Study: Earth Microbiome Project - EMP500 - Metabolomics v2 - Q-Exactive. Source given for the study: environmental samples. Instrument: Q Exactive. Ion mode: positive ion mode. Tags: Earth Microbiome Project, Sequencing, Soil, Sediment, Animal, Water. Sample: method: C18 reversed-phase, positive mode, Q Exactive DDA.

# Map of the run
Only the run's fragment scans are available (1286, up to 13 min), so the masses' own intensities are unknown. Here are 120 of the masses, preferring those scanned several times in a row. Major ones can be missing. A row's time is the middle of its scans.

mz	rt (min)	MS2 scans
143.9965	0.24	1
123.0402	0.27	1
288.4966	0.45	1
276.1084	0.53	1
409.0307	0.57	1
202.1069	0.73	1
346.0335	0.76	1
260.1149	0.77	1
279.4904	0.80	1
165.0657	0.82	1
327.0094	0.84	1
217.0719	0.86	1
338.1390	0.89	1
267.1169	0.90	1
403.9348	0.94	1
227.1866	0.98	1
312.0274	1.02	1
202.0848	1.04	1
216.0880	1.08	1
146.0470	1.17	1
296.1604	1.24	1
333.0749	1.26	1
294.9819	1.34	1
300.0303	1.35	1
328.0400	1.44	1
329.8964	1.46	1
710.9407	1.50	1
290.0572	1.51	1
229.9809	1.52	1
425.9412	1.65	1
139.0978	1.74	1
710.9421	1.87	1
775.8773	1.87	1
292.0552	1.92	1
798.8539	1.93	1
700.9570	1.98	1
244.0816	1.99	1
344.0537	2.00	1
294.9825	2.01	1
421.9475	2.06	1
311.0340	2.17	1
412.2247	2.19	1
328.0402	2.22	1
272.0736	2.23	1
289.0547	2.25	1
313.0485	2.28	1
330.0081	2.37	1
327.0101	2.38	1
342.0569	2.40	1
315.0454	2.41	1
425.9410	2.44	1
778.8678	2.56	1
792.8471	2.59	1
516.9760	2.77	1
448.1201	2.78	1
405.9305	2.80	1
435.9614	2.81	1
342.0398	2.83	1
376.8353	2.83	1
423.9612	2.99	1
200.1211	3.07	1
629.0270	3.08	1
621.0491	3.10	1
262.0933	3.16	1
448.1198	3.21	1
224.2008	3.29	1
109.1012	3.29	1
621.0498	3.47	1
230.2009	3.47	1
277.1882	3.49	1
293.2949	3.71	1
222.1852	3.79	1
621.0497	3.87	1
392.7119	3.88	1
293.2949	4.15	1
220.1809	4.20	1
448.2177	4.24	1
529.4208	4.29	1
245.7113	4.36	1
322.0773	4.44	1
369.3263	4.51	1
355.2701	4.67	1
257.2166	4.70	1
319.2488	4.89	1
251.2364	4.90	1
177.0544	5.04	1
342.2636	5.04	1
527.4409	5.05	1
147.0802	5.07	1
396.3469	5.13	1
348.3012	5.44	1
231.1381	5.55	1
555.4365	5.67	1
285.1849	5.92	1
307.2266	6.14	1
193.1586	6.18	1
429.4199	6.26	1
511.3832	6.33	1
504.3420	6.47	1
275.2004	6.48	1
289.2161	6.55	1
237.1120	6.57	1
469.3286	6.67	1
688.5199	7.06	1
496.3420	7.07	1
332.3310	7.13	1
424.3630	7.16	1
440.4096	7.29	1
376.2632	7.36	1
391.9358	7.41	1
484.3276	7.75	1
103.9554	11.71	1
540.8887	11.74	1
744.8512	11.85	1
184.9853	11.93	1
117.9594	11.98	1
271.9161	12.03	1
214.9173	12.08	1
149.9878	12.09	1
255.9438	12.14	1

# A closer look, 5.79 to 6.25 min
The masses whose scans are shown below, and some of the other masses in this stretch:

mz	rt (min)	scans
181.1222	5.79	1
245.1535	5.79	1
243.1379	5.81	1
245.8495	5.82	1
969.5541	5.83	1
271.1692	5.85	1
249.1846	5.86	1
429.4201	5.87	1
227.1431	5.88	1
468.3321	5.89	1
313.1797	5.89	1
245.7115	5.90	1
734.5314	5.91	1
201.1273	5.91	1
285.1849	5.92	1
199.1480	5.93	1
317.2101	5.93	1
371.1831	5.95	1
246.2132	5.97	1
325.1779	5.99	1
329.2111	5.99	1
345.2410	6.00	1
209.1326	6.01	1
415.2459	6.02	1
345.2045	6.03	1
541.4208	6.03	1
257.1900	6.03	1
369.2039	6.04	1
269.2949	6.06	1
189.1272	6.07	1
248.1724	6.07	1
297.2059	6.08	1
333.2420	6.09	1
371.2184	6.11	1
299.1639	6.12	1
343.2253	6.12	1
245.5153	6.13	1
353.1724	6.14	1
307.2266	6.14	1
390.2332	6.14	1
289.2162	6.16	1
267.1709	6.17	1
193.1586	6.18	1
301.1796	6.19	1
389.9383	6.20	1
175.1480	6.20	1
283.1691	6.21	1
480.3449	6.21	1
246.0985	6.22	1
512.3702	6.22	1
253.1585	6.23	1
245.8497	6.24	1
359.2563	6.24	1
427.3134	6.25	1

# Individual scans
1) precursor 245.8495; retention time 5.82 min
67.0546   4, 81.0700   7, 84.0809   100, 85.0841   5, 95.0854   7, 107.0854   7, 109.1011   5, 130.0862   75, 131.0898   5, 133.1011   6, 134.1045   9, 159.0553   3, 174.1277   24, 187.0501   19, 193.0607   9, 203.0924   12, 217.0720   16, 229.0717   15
Unknown.

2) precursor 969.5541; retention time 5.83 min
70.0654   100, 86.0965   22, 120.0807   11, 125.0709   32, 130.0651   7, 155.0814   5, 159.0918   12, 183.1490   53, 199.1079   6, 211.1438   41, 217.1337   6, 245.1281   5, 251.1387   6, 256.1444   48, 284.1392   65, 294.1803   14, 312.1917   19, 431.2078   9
Fragments with one fitting formula: 159.0918 C10H11N2+, 155.0814 C7H11N2O2+, 130.0651 C9H8N+, 125.0709 C6H9N2O+, 120.0807 C8H10N+, 86.0965 C5H12N+, 70.0654 C4H8N+. Commonly read as 86.0965 (leucine or isoleucine immonium), 70.0654 (proline immonium), though other structures fit.

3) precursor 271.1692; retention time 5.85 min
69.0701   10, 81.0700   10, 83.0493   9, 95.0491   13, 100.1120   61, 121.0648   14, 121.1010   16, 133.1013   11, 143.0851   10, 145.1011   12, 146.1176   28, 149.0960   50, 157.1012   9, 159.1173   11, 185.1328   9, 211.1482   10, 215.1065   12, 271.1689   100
The ion is C18H23O2+.
Fragment ions: 69.0701 = C5H9+; 81.0700 = C6H9+; 83.0493 = C5H7O+; 95.0491 = C6H7O+; 121.0648 = C8H9O+; 121.1010 = C9H13+; 133.1013 = C10H13+; 143.0851 = C11H11+; 145.1011 = C11H13+; 149.0960 = C10H13O+; 157.1012 = C12H13+; 159.1173 = C12H15+; 185.1328 = C14H17+; 211.1482 = C16H19+; 215.1065 = C14H15O2+; 271.1689 = precursor

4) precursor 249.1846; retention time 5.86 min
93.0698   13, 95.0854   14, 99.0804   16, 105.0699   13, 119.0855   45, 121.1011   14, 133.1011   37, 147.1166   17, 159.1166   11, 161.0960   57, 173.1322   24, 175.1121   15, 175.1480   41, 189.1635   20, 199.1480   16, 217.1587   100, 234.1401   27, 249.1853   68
The ion is C16H25O2+.
Fragment ions: 93.0698 = C7H9+; 95.0854 = C7H11+; 99.0804 = C6H11O+; 105.0699 = C8H9+; 119.0855 = C9H11+; 121.1011 = C9H13+; 133.1011 = C10H13+; 147.1166 = C11H15+; 159.1166 = C12H15+; 161.0960 = C11H13O+; 173.1322 = C13H17+; 175.1121 = C12H15O+; 175.1480 = C13H19+; 189.1635 = C14H21+; 199.1480 = C15H19+; 217.1587 = C15H21O+; 249.1853 = precursor

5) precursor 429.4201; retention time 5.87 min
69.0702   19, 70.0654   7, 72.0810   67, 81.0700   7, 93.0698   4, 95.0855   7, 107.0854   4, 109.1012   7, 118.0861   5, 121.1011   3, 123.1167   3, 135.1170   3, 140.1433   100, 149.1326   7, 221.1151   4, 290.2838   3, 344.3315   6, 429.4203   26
Likely CC(C)=CCNCCCCN(CC=C(C)C)CC1C(C)=CCC2C(C)(C)CCCC12C (C29H52N2, [M+H]+).
Fragment ions: 69.0702 = C5H9+ from *CC=C(C)C; 70.0654 = C4H8N+; 72.0810 = C4H10N+; 81.0700 = C6H9+; 95.0855 = C7H11+; 107.0854 = C8H11+; 109.1012 = C8H13+; 140.1433 = C9H18N+ from *CCCCNCC=C(C)C; 149.1326 = C11H17+; 344.3315 = C24H42N+ from *CCCCN(CC=C(C)C)CC1C(C)=CCC2C(C)(C)CCCC12C; 429.4203 = precursor
Possible structures for C29H52N2 [M+H]+ (probability): CC(C)=CCNCCCCN(CC=C(C)C)CC1C(C)=CCC2C(C)(C)CCCC12C (70%); something else (30%)

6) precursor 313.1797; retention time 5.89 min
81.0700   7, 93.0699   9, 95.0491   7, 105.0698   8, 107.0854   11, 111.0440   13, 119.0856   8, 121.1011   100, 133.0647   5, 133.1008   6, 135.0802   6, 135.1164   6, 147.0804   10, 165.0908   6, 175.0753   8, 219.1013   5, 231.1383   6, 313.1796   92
The ion is C20H25O3+.
Fragment ions: 81.0700 = C6H9+; 93.0699 = C7H9+; 95.0491 = C6H7O+; 105.0698 = C8H9+; 107.0854 = C8H11+; 111.0440 = C6H7O2+; 119.0856 = C9H11+; 121.1011 = C9H13+; 133.0647 = C9H9O+; 133.1008 = C10H13+; 135.0802 = C9H11O+; 135.1164 = C10H15+; 147.0804 = C10H11O+; 165.0908 = C10H13O2+; 175.0753 = C11H11O2+; 219.1013 = C13H15O3+; 231.1383 = C15H19O2+; 313.1796 = precursor

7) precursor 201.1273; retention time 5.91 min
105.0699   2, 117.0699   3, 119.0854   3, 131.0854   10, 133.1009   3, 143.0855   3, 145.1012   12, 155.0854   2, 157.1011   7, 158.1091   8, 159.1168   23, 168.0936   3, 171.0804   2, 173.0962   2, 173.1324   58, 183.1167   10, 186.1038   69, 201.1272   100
The ion is C14H17O+.
Fragment ions: 119.0854 = C9H11+; 131.0854 = C10H11+; 143.0855 = C11H11+; 145.1012 = C11H13+; 157.1011 = C12H13+; 158.1091 = C12H14+•; 159.1168 = C12H15+; 173.1324 = C13H17+; 183.1167 = C14H15+; 186.1038 = C13H14O+•; 201.1272 = precursor

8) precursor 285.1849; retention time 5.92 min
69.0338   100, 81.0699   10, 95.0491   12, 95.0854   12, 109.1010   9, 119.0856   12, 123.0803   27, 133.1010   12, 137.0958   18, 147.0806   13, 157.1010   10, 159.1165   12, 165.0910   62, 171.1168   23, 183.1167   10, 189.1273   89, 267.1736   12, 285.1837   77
The ion is C19H25O2+.
Fragment ions: 69.0338 = C4H5O+; 81.0699 = C6H9+; 95.0491 = C6H7O+; 95.0854 = C7H11+; 109.1010 = C8H13+; 119.0856 = C9H11+; 123.0803 = C8H11O+; 133.1010 = C10H13+; 137.0958 = C9H13O+; 147.0806 = C10H11O+; 157.1010 = C12H13+; 159.1165 = C12H15+; 165.0910 = C10H13O2+; 171.1168 = C13H15+; 183.1167 = C14H15+; 189.1273 = C13H17O+; 267.1736 = C19H23O+; 285.1837 = precursor

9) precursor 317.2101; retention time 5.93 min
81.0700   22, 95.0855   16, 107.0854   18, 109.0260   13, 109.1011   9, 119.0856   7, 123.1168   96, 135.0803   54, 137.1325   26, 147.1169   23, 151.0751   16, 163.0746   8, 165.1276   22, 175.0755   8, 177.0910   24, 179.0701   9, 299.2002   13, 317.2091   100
The ion is C20H29O3+.
Fragment ions: 81.0700 = C6H9+; 95.0855 = C7H11+; 107.0854 = C8H11+; 109.1011 = C8H13+; 119.0856 = C9H11+; 123.1168 = C9H15+; 135.0803 = C9H11O+; 137.1325 = C10H17+; 147.1169 = C11H15+; 151.0751 = C9H11O2+; 163.0746 = C10H11O2+; 165.1276 = C11H17O+; 175.0755 = C11H11O2+; 177.0910 = C11H13O2+; 179.0701 = C10H11O3+; 299.2002 = C20H27O2+; 317.2091 = precursor

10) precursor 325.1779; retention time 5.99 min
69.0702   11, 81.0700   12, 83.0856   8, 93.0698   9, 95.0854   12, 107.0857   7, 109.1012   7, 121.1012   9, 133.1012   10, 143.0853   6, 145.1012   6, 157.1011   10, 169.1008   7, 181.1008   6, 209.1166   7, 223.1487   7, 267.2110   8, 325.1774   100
Ion C19H26NaO3+, likely [M+Na]+ of C19H26O3; structure open. Another ion of the same compound would help confirm this.
Fragment ions: 69.0702 = C5H9+; 81.0700 = C6H9+; 83.0856 = C6H11+; 93.0698 = C7H9+; 95.0854 = C7H11+; 107.0857 = C8H11+; 109.1012 = C8H13+; 121.1012 = C9H13+; 133.1012 = C10H13+; 143.0853 = C11H11+; 145.1012 = C11H13+; 157.1011 = C12H13+; 169.1008 = C13H13+; 181.1008 = C14H13+; 209.1166 = C12H17O3+; 223.1487 = C17H19+; 325.1774 = precursor

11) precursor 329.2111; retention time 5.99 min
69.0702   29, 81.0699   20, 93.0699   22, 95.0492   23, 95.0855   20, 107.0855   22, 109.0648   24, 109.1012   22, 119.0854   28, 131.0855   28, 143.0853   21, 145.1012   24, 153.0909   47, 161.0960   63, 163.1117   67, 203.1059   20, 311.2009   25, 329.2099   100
The ion is C21H29O3+.
Fragment ions: 69.0702 = C5H9+; 81.0699 = C6H9+; 93.0699 = C7H9+; 95.0492 = C6H7O+; 95.0855 = C7H11+; 107.0855 = C8H11+; 109.0648 = C7H9O+; 109.1012 = C8H13+; 119.0854 = C9H11+; 131.0855 = C10H11+; 143.0853 = C11H11+; 145.1012 = C11H13+; 153.0909 = C9H13O2+; 161.0960 = C11H13O+; 163.1117 = C11H15O+; 203.1059 = C13H15O2+; 311.2009 = C21H27O2+; 329.2099 = precursor

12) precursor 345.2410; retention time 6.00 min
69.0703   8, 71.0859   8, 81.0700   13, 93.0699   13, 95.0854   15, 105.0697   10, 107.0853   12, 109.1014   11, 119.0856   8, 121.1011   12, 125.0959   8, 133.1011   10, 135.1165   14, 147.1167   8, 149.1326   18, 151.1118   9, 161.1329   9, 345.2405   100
The ion is C22H33O3+.
Fragment ions: 69.0703 = C5H9+; 71.0859 = C5H11+; 81.0700 = C6H9+; 93.0699 = C7H9+; 95.0854 = C7H11+; 105.0697 = C8H9+; 107.0853 = C8H11+; 109.1014 = C8H13+; 119.0856 = C9H11+; 121.1011 = C9H13+; 125.0959 = C8H13O+; 133.1011 = C10H13+; 135.1165 = C10H15+; 147.1167 = C11H15+; 149.1326 = C11H17+; 151.1118 = C10H15O+; 161.1329 = C12H17+; 345.2405 = precursor

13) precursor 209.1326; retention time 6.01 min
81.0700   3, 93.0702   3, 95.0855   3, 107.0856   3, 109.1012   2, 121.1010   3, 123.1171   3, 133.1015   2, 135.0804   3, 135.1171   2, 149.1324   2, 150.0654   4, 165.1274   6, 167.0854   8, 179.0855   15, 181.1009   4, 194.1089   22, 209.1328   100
Best ion formula, uncertain: C16H17+.
Fragment ions: 81.0700 = C6H9+; 93.0702 = C7H9+; 95.0855 = C7H11+; 107.0856 = C8H11+; 109.1012 = C8H13+; 121.1010 = C9H13+; 133.1015 = C10H13+; 167.0854 = C13H11+; 179.0855 = C14H11+; 181.1009 = C14H13+; 194.1089 = C15H14+•; 209.1328 = precursor

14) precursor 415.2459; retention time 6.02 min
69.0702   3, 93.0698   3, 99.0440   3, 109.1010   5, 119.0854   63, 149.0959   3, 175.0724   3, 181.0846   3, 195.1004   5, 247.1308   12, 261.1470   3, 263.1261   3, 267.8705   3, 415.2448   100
Fragments with one fitting formula: 119.0854 C9H11+, 109.1010 C8H13+, 99.0440 C5H7O2+.

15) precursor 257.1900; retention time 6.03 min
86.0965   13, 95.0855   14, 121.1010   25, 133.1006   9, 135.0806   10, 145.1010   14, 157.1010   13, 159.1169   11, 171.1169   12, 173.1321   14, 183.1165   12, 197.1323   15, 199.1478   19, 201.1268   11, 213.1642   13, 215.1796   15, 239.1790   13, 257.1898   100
Mass differences fit H2O to 239.1790, C2H2O to 215.1796, C4H8 to 201.1268. Fragments with one fitting formula: 173.1321 C13H17+, 171.1169 C13H15+, 159.1169 C12H15+, 157.1010 C12H13+, 145.1010 C11H13+, 135.0806 C9H11O+, 133.1006 C10H13+, 121.1010 C9H13+, 95.0855 C7H11+.

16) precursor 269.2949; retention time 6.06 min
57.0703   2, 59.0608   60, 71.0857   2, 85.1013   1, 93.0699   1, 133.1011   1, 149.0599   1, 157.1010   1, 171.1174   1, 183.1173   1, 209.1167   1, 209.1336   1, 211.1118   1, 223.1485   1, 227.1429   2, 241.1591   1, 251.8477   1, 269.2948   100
Best ion formula, uncertain: C17H37N2+. Another ion of the same compound would help confirm this.
Fragment ions: 59.0608 = C2H7N2+; 269.2948 = precursor

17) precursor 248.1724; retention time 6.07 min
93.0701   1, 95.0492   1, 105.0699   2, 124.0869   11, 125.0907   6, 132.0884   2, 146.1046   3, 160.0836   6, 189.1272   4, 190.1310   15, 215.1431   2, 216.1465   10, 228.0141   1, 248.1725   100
Mass differences fit CH4O to 216.1465. Fragments with one fitting formula: 124.0869 C6H10N3+, 95.0492 C6H7O+, 93.0701 C7H9+.

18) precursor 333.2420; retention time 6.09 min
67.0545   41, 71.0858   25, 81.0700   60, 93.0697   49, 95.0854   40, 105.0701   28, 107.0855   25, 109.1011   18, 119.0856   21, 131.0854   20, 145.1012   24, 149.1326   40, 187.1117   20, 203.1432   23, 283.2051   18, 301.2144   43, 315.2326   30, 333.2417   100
The ion is C21H33O3+.
Fragment ions: 67.0545 = C5H7+; 71.0858 = C5H11+; 81.0700 = C6H9+; 93.0697 = C7H9+; 95.0854 = C7H11+; 105.0701 = C8H9+; 107.0855 = C8H11+; 109.1011 = C8H13+; 119.0856 = C9H11+; 131.0854 = C10H11+; 145.1012 = C11H13+; 149.1326 = C11H17+; 187.1117 = C13H15O+; 203.1432 = C14H19O+; 283.2051 = C20H27O+; 333.2417 = precursor

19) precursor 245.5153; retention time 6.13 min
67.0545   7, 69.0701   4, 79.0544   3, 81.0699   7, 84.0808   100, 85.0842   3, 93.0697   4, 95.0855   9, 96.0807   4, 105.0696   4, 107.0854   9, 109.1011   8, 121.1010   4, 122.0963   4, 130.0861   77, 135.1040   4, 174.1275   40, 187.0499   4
No annotation.

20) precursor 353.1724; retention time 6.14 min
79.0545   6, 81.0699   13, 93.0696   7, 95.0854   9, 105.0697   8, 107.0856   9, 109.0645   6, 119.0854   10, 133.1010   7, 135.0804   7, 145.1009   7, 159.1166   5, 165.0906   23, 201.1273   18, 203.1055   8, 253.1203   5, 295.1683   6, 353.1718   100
Best ion formula, uncertain: C20H26NaO4+.
Fragment ions: 79.0545 = C6H7+; 81.0699 = C6H9+; 93.0696 = C7H9+; 95.0854 = C7H11+; 105.0697 = C8H9+; 107.0856 = C8H11+; 109.0645 = C7H9O+; 119.0854 = C9H11+; 133.1010 = C10H13+; 135.0804 = C9H11O+; 145.1009 = C11H13+; 159.1166 = C12H15+; 165.0906 = C10H13O2+; 201.1273 = C14H17O+; 203.1055 = C13H15O2+; 253.1203 = C15H18NaO2+; 295.1683 = C20H23O2+; 353.1718 = precursor

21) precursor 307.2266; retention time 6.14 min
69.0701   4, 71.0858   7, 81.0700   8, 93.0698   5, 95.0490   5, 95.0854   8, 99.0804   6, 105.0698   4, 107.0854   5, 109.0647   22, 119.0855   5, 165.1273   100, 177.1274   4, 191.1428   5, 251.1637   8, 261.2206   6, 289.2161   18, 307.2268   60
The ion is C19H31O3+.
Fragment ions: 69.0701 = C5H9+; 71.0858 = C5H11+; 81.0700 = C6H9+; 93.0698 = C7H9+; 95.0490 = C6H7O+; 95.0854 = C7H11+; 99.0804 = C6H11O+; 105.0698 = C8H9+; 107.0854 = C8H11+; 109.0647 = C7H9O+; 119.0855 = C9H11+; 165.1273 = C11H17O+; 191.1428 = C13H19O+; 251.1637 = C15H23O3+; 261.2206 = C18H29O+; 289.2161 = C19H29O2+; 307.2268 = precursor

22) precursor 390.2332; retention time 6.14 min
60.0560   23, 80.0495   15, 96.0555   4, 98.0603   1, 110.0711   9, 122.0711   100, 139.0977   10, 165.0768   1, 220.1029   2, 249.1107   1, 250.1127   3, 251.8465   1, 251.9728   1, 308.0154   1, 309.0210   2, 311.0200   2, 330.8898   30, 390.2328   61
Fragments with one fitting formula: 139.0977 C6H11N4+, 122.0711 C6H8N3+, 110.0711 C5H8N3+, 80.0495 C5H6N+.

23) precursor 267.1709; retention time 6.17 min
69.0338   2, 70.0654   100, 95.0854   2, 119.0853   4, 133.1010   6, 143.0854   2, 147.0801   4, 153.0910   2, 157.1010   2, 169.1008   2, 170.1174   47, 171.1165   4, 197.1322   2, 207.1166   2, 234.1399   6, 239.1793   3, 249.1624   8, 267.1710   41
[M+H]+ of C14H22N2O3; a weak lead is O=C(O)C1CC2CCCCC2N1C(=O)C1CCCN1 or something close to it.
Fragment ions: 70.0654 = C4H8N+; 119.0853 = C9H11+; 133.1010 = C10H13+; 147.0801 = C10H11O+; 170.1174 = C9H16NO2+; 171.1165 = C13H15+; 267.1710 = precursor
Possible structures for C14H22N2O3 [M+H]+ (probability): O=C(O)C1CC2CCCCC2N1C(=O)C1CCCN1 (35%); something else (65%)

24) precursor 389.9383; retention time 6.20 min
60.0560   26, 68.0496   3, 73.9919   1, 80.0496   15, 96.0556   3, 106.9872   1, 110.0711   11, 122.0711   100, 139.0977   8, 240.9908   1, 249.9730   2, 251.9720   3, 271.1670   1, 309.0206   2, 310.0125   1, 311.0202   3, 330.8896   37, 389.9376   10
Fragments with one fitting formula: 139.0977 C6H11N4+, 122.0711 C6H8N3+, 110.0711 C5H8N3+, 80.0496 C5H6N+. Formula candidates: C11H9BrN3O6S+, score 0.10.

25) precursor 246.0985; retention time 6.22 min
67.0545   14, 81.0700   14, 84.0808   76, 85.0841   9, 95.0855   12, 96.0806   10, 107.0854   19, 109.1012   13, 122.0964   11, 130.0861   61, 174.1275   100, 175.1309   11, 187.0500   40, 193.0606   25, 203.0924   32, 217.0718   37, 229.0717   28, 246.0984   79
Ion C11H12N5O2+, likely [M+H]+ of C11H11N5O2; structure open.

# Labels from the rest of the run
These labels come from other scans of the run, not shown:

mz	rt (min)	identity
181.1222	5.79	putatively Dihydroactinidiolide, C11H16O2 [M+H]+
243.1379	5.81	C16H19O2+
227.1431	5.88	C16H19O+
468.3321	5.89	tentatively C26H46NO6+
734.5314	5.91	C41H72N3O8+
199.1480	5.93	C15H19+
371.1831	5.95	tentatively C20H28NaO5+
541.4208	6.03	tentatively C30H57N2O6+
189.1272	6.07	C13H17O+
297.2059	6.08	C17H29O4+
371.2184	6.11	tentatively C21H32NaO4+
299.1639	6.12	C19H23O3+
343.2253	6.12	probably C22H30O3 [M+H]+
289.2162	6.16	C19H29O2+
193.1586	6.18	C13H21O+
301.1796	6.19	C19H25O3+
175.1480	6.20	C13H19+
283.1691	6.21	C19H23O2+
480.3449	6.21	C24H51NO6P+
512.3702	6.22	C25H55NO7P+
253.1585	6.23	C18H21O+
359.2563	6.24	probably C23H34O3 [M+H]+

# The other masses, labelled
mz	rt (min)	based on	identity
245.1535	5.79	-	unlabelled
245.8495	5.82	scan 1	unlabelled
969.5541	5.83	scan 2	unlabelled
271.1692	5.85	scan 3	C18H23O2+
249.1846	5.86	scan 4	C16H25O2+
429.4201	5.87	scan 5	likely CC(C)=CCNCCCCN(CC=C(C)C)CC1C(C)=CCC2C(C)(C)CCCC12C, C29H52N2 [M+H]+
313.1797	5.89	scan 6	C20H25O3+
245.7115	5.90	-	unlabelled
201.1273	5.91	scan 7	C14H17O+
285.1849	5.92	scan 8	C19H25O2+
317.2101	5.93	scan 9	C20H29O3+
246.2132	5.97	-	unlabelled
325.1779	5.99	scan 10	probably C19H26O3 [M+Na]+
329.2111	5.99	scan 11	C21H29O3+
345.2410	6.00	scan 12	C22H33O3+
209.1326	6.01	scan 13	tentatively C16H17+
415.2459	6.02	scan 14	unlabelled
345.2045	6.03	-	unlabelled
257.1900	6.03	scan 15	unlabelled
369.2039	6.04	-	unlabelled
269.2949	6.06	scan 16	tentatively C17H37N2+
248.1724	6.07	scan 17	unlabelled
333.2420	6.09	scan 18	C21H33O3+
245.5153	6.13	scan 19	unlabelled
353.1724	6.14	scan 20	tentatively C20H26NaO4+
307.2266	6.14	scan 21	C19H31O3+
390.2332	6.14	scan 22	unlabelled
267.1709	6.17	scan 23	tentatively O=C(O)C1CC2CCCCC2N1C(=O)C1CCCN1 or an isomer, C14H22N2O3 [M+H]+
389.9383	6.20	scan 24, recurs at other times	unlabelled (perhaps background, or a peak's tail)
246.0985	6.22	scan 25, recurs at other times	probably C11H11N5O2 [M+H]+ (perhaps background, or a peak's tail)
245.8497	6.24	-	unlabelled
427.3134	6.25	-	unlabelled